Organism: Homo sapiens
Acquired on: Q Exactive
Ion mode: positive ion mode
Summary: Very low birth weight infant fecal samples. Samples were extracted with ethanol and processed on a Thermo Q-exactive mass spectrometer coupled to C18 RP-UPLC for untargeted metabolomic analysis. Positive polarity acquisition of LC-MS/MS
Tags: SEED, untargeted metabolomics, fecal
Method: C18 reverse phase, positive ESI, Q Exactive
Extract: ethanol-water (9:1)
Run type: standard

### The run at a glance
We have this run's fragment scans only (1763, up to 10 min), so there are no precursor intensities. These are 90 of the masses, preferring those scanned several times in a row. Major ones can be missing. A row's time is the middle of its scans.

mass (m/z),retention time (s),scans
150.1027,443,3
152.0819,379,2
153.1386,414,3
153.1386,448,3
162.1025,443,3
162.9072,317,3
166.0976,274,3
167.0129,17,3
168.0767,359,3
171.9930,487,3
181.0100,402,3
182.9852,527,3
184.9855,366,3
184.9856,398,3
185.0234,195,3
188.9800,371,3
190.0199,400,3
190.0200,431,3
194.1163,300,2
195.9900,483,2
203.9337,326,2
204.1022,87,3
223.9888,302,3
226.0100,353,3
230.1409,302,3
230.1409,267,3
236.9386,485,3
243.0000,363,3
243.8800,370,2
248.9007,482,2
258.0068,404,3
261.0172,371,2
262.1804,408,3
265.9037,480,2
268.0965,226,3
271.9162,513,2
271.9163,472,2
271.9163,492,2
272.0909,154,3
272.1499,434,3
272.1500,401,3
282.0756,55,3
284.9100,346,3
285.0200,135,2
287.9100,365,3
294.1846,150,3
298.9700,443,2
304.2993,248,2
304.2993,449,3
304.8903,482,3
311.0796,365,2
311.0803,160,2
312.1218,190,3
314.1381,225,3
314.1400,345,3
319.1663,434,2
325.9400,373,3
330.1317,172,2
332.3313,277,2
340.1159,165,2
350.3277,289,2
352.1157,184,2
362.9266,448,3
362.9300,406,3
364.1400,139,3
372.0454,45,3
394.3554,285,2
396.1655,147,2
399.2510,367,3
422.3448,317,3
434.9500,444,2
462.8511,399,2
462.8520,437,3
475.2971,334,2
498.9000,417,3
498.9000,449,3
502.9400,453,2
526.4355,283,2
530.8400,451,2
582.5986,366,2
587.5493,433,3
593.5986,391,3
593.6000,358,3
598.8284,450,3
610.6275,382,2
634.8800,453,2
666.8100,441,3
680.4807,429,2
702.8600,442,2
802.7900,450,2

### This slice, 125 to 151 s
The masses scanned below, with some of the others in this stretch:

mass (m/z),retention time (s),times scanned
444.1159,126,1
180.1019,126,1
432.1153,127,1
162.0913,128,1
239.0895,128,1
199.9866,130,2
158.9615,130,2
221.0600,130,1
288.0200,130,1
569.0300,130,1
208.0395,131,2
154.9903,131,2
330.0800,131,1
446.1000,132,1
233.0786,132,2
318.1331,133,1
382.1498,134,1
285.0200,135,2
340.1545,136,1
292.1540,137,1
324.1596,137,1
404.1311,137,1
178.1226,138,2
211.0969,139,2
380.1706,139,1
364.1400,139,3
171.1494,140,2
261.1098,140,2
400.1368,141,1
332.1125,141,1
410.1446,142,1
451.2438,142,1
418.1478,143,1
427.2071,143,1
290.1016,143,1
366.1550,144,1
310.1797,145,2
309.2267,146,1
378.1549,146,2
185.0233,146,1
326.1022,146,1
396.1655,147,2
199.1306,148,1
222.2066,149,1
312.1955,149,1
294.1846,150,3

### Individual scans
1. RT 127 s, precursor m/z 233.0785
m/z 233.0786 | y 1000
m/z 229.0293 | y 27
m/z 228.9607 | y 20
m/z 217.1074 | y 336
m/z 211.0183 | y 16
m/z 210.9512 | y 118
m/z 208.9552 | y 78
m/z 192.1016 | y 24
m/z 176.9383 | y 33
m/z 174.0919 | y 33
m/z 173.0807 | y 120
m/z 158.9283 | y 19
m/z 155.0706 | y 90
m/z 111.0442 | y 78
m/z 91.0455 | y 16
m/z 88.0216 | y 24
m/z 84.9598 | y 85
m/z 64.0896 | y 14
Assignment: Likely inorganic or metal-containing ion. This scan alone may not settle the call. (p = 0.78)

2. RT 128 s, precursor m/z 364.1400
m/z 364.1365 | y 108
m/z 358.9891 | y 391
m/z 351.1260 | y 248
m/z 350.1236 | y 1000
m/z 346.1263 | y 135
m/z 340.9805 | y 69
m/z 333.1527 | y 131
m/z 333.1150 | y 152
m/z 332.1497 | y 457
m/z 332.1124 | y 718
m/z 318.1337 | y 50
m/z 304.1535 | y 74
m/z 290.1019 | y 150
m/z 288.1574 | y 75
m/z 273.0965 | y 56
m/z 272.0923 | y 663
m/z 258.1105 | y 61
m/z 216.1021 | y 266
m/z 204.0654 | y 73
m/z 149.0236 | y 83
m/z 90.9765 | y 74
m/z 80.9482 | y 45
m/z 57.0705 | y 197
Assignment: Ranked ion formulas (unconfirmed): C18H22NO7+, score 0.88; C16H23NNaO7+, score 0.09. If right, neutral C18H21NO7, [M+H]+. Precursor loses CH4O to 332.1124. By mass alone: 57.0705 C4H9+.

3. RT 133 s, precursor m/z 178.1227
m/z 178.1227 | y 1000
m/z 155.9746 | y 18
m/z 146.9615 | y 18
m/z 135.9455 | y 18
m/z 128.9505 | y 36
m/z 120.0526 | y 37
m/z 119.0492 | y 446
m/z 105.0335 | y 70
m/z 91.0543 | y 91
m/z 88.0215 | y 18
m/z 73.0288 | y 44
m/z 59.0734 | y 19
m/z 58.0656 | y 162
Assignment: Ion C11H16NO+, likely [M]+ of C11H16NO; structure open. (p = 0.84).
Possible structures for C11H16NO [M]+ (probability):
  0.53 trimethyl(phenacyl)azanium, C[N+](C)(C)CC(=O)c1ccccc1
  0.47 none of these

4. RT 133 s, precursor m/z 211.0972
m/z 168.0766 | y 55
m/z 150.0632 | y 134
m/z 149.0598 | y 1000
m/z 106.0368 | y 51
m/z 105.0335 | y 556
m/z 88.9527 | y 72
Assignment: Tentatively 2-(2-Hydroxyethoxy)ethyl benzoate, O=C(OCCOCCO)c1ccccc1 or a related isomer (C11H14O4, [M+H]+). (p = 0.52).
Possible structures for C11H14O4 [M+H]+ (probability):
  0.44 2-(2-Hydroxyethoxy)ethyl benzoate, O=C(OCCOCCO)c1ccccc1
  0.56 none of these

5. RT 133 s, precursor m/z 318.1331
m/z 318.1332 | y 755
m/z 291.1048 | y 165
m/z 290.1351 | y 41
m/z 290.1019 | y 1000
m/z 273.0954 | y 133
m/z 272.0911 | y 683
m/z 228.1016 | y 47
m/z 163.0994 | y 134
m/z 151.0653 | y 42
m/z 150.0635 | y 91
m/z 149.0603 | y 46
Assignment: Ion C17H20NO5+, likely [M+H]+ of C17H19NO5; structure open. (p = 0.88)

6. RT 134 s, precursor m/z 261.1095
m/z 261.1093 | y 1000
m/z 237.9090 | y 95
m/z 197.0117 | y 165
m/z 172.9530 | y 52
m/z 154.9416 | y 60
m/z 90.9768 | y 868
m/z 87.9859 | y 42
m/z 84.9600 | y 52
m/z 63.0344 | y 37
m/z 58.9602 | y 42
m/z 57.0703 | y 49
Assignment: The ion is C13H18NaO4+. Another ion of the same compound would help confirm this.

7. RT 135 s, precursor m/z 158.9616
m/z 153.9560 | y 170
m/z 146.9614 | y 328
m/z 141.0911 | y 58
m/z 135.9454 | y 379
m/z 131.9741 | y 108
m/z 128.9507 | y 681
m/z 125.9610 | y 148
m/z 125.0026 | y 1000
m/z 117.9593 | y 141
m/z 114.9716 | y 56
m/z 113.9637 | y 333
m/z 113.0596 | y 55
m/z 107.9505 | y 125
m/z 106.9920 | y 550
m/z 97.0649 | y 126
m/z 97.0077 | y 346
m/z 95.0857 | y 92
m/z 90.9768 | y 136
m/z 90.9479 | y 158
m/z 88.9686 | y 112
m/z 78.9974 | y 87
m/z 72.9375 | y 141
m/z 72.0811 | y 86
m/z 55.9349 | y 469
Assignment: Likely salt cluster ion. (p = 0.80)

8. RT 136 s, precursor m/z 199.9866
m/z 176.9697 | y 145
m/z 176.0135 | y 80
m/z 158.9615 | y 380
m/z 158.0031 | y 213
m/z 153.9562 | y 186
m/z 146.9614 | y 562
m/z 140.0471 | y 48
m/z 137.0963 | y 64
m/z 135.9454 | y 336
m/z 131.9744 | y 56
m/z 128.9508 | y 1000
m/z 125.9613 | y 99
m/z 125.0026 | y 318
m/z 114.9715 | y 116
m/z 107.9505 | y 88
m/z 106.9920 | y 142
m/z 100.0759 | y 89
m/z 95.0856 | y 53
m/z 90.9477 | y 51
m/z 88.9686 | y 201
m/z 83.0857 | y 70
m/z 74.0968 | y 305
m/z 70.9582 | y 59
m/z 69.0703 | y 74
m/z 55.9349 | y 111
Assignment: Likely inorganic or metal-containing ion. (p = 0.80)

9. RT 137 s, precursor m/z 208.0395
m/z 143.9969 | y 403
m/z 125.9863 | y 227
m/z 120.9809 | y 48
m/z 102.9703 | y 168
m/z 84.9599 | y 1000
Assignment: Reads as calcium adduct ion (CaC7H10N3O2+). (p = 0.80)

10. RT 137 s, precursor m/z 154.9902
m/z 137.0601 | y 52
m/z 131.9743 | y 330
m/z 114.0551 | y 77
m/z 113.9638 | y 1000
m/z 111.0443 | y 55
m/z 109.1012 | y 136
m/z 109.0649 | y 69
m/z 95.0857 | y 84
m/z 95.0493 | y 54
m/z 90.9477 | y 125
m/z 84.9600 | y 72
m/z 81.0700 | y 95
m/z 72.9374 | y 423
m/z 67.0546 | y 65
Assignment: Reads as iron adduct ion (FeC4H7N2O+). (p = 0.96)

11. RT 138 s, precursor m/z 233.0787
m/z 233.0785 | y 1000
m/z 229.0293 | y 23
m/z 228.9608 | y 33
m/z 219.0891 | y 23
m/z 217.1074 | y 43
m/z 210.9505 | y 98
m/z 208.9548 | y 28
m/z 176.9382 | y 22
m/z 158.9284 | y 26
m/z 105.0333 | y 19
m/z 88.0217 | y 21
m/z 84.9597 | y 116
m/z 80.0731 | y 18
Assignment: Likely inorganic or metal-containing ion. This scan alone may not settle the call. (p = 0.78)

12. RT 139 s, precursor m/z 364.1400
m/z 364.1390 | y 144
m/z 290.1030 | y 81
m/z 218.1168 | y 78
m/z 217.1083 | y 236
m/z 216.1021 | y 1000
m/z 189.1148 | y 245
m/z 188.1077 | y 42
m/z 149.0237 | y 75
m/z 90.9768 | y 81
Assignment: Ion formula probably C18H22NO7+. This scan alone may not settle the call. (p = 0.71)

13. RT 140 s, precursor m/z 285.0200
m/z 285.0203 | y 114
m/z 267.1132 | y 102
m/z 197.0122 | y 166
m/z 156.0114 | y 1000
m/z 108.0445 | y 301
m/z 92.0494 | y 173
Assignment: Likely Sulfachloropyridazine, Nc1ccc(S(=O)(=O)Nc2ccc(Cl)nn2)cc1 (C10H9ClN4O2S, [M+H]+). (p = 0.88).
Possible structures for C10H9ClN4O2S [M+H]+ (probability):
  0.88 Sulfachloropyridazine, Nc1ccc(S(=O)(=O)Nc2ccc(Cl)nn2)cc1
  0.04 Sulfaclozine, Nc1ccc(S(=O)(=O)Nc2cncc(Cl)n2)cc1
  0.08 none of these

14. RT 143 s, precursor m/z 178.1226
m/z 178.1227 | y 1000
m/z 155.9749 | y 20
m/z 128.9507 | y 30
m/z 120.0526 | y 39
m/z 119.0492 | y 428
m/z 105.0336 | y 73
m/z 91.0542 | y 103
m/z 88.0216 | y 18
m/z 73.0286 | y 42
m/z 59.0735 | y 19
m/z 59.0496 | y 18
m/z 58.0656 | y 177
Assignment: Ion C11H16NO+, likely [M]+ of C11H16NO; structure open. (p = 0.84).
Possible structures for C11H16NO [M]+ (probability):
  0.53 trimethyl(phenacyl)azanium, C[N+](C)(C)CC(=O)c1ccccc1
  0.47 none of these

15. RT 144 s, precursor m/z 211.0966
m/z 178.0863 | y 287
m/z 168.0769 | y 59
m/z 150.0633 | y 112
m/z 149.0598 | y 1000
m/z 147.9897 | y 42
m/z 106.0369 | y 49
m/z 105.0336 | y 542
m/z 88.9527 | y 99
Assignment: [M+H]+ of C11H14O4; best candidate, uncertain: 2-(2-Hydroxyethoxy)ethyl benzoate, O=C(OCCOCCO)c1ccccc1. (p = 0.69). Likely class: Benzene and substituted derivatives. This scan alone may not settle the call.
Possible structures for C11H14O4 [M+H]+ (probability):
  0.69 2-(2-Hydroxyethoxy)ethyl benzoate, O=C(OCCOCCO)c1ccccc1
  0.31 none of these

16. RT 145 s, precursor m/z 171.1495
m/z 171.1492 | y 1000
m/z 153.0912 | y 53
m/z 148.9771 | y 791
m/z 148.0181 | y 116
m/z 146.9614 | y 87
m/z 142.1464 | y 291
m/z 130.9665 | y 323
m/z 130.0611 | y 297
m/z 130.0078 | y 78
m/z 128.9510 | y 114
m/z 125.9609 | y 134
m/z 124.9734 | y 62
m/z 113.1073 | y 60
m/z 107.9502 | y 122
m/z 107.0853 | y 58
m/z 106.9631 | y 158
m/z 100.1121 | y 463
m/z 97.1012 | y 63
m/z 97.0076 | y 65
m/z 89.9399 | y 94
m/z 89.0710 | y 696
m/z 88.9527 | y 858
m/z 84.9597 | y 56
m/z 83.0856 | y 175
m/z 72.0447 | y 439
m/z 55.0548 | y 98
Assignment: Ion C9H19N2O+, likely [M+H]+ of C9H18N2O; structure open.

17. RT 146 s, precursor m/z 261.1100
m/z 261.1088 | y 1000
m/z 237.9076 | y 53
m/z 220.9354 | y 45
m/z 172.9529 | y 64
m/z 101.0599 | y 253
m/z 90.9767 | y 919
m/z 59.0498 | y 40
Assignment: Ion formula probably C13H18NaO4+. Another ion of the same compound would help confirm this.

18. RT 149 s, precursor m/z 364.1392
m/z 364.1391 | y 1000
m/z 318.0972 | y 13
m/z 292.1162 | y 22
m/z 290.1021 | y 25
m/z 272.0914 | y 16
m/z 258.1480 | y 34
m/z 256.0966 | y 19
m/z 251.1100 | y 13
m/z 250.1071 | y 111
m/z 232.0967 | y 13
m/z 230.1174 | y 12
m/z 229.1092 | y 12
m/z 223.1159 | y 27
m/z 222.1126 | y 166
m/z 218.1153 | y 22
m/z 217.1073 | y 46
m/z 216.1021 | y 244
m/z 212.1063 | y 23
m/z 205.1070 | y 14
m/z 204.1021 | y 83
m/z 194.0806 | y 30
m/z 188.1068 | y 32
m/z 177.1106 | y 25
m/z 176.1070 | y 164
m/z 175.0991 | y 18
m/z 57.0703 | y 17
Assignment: Ion formula probably C18H22NO7+. (p = 0.73)

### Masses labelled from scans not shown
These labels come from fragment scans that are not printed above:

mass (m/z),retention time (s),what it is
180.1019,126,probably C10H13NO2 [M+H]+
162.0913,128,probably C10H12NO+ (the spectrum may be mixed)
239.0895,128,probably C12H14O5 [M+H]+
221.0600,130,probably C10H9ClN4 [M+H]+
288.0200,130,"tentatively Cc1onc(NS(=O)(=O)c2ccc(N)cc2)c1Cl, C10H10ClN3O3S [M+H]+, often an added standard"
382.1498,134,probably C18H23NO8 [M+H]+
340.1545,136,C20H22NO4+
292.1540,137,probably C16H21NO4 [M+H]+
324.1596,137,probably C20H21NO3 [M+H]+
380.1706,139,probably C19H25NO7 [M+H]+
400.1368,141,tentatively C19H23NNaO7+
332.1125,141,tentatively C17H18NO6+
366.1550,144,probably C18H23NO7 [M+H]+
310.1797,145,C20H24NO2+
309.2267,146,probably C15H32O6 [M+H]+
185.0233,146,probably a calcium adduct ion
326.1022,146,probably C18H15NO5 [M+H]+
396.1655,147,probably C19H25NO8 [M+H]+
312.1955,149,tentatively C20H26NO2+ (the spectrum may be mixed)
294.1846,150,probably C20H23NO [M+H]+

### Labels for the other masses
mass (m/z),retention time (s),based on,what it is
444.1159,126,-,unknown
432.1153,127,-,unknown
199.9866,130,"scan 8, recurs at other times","probably an inorganic or metal-containing ion (perhaps background, or a peak's tail)"
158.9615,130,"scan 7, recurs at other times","probably a salt cluster ion (perhaps background, or a peak's tail)"
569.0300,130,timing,"probably [2M+H]+ of the molecule that gives 285.0200 (likely Sulfachloropyridazine), often an added standard"
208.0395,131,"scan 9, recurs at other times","probably a calcium adduct ion (perhaps background, or a peak's tail)"
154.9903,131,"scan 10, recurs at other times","probably an iron adduct ion (perhaps background, or a peak's tail)"
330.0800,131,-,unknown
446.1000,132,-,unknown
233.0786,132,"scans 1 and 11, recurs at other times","probably an inorganic or metal-containing ion (perhaps background, or a peak's tail)"
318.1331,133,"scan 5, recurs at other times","probably C17H19NO5 [M+H]+ (perhaps background, or a peak's tail)"
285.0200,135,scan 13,"likely Sulfachloropyridazine, C10H9ClN4O2S [M+H]+, often an added standard"
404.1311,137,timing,probably [M+Na]+ of the molecule that gives 382.1498 (C18H23NO8)
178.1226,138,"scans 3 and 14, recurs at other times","probably C11H16NO [M]+ (perhaps background, or a peak's tail)"
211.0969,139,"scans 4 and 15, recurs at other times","tentatively 2-(2-Hydroxyethoxy)ethyl benzoate or an isomer, C11H14O4 [M+H]+, usually a lab contaminant (perhaps background, or a peak's tail)"
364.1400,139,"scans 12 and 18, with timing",probably [M+H-H2O]+ of the molecule that gives 382.1498 (C18H23NO8)
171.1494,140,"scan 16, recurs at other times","probably C9H18N2O [M+H]+ (perhaps background, or a peak's tail)"
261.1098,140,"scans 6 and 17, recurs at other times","probably C13H18NaO4+ (perhaps background, or a peak's tail)"
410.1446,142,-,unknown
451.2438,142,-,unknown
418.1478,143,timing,probably [M+Na]+ of the molecule that gives 396.1655 (C19H25NO8)
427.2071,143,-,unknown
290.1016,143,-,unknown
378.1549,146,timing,probably [M+H-H2O]+ of the molecule that gives 396.1655 (C19H25NO8)
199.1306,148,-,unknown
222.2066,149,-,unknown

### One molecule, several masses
- At 134 s, 3 masses probably come from one molecule, C18H23NO8: 382.1498 [M+H]+, 404.1311 [M+Na]+ and 364.1400 [M+H-H2O]+.
- At 135 s, 2 masses probably come from one molecule, likely Sulfachloropyridazine (C10H9ClN4O2S), often an added standard: 285.0200 [M+H]+ and 569.0300 [2M+H]+.
- At 147 s, 3 masses probably come from one molecule, C19H25NO8: 396.1655 [M+H]+, 418.1478 [M+Na]+ and 378.1549 [M+H-H2O]+.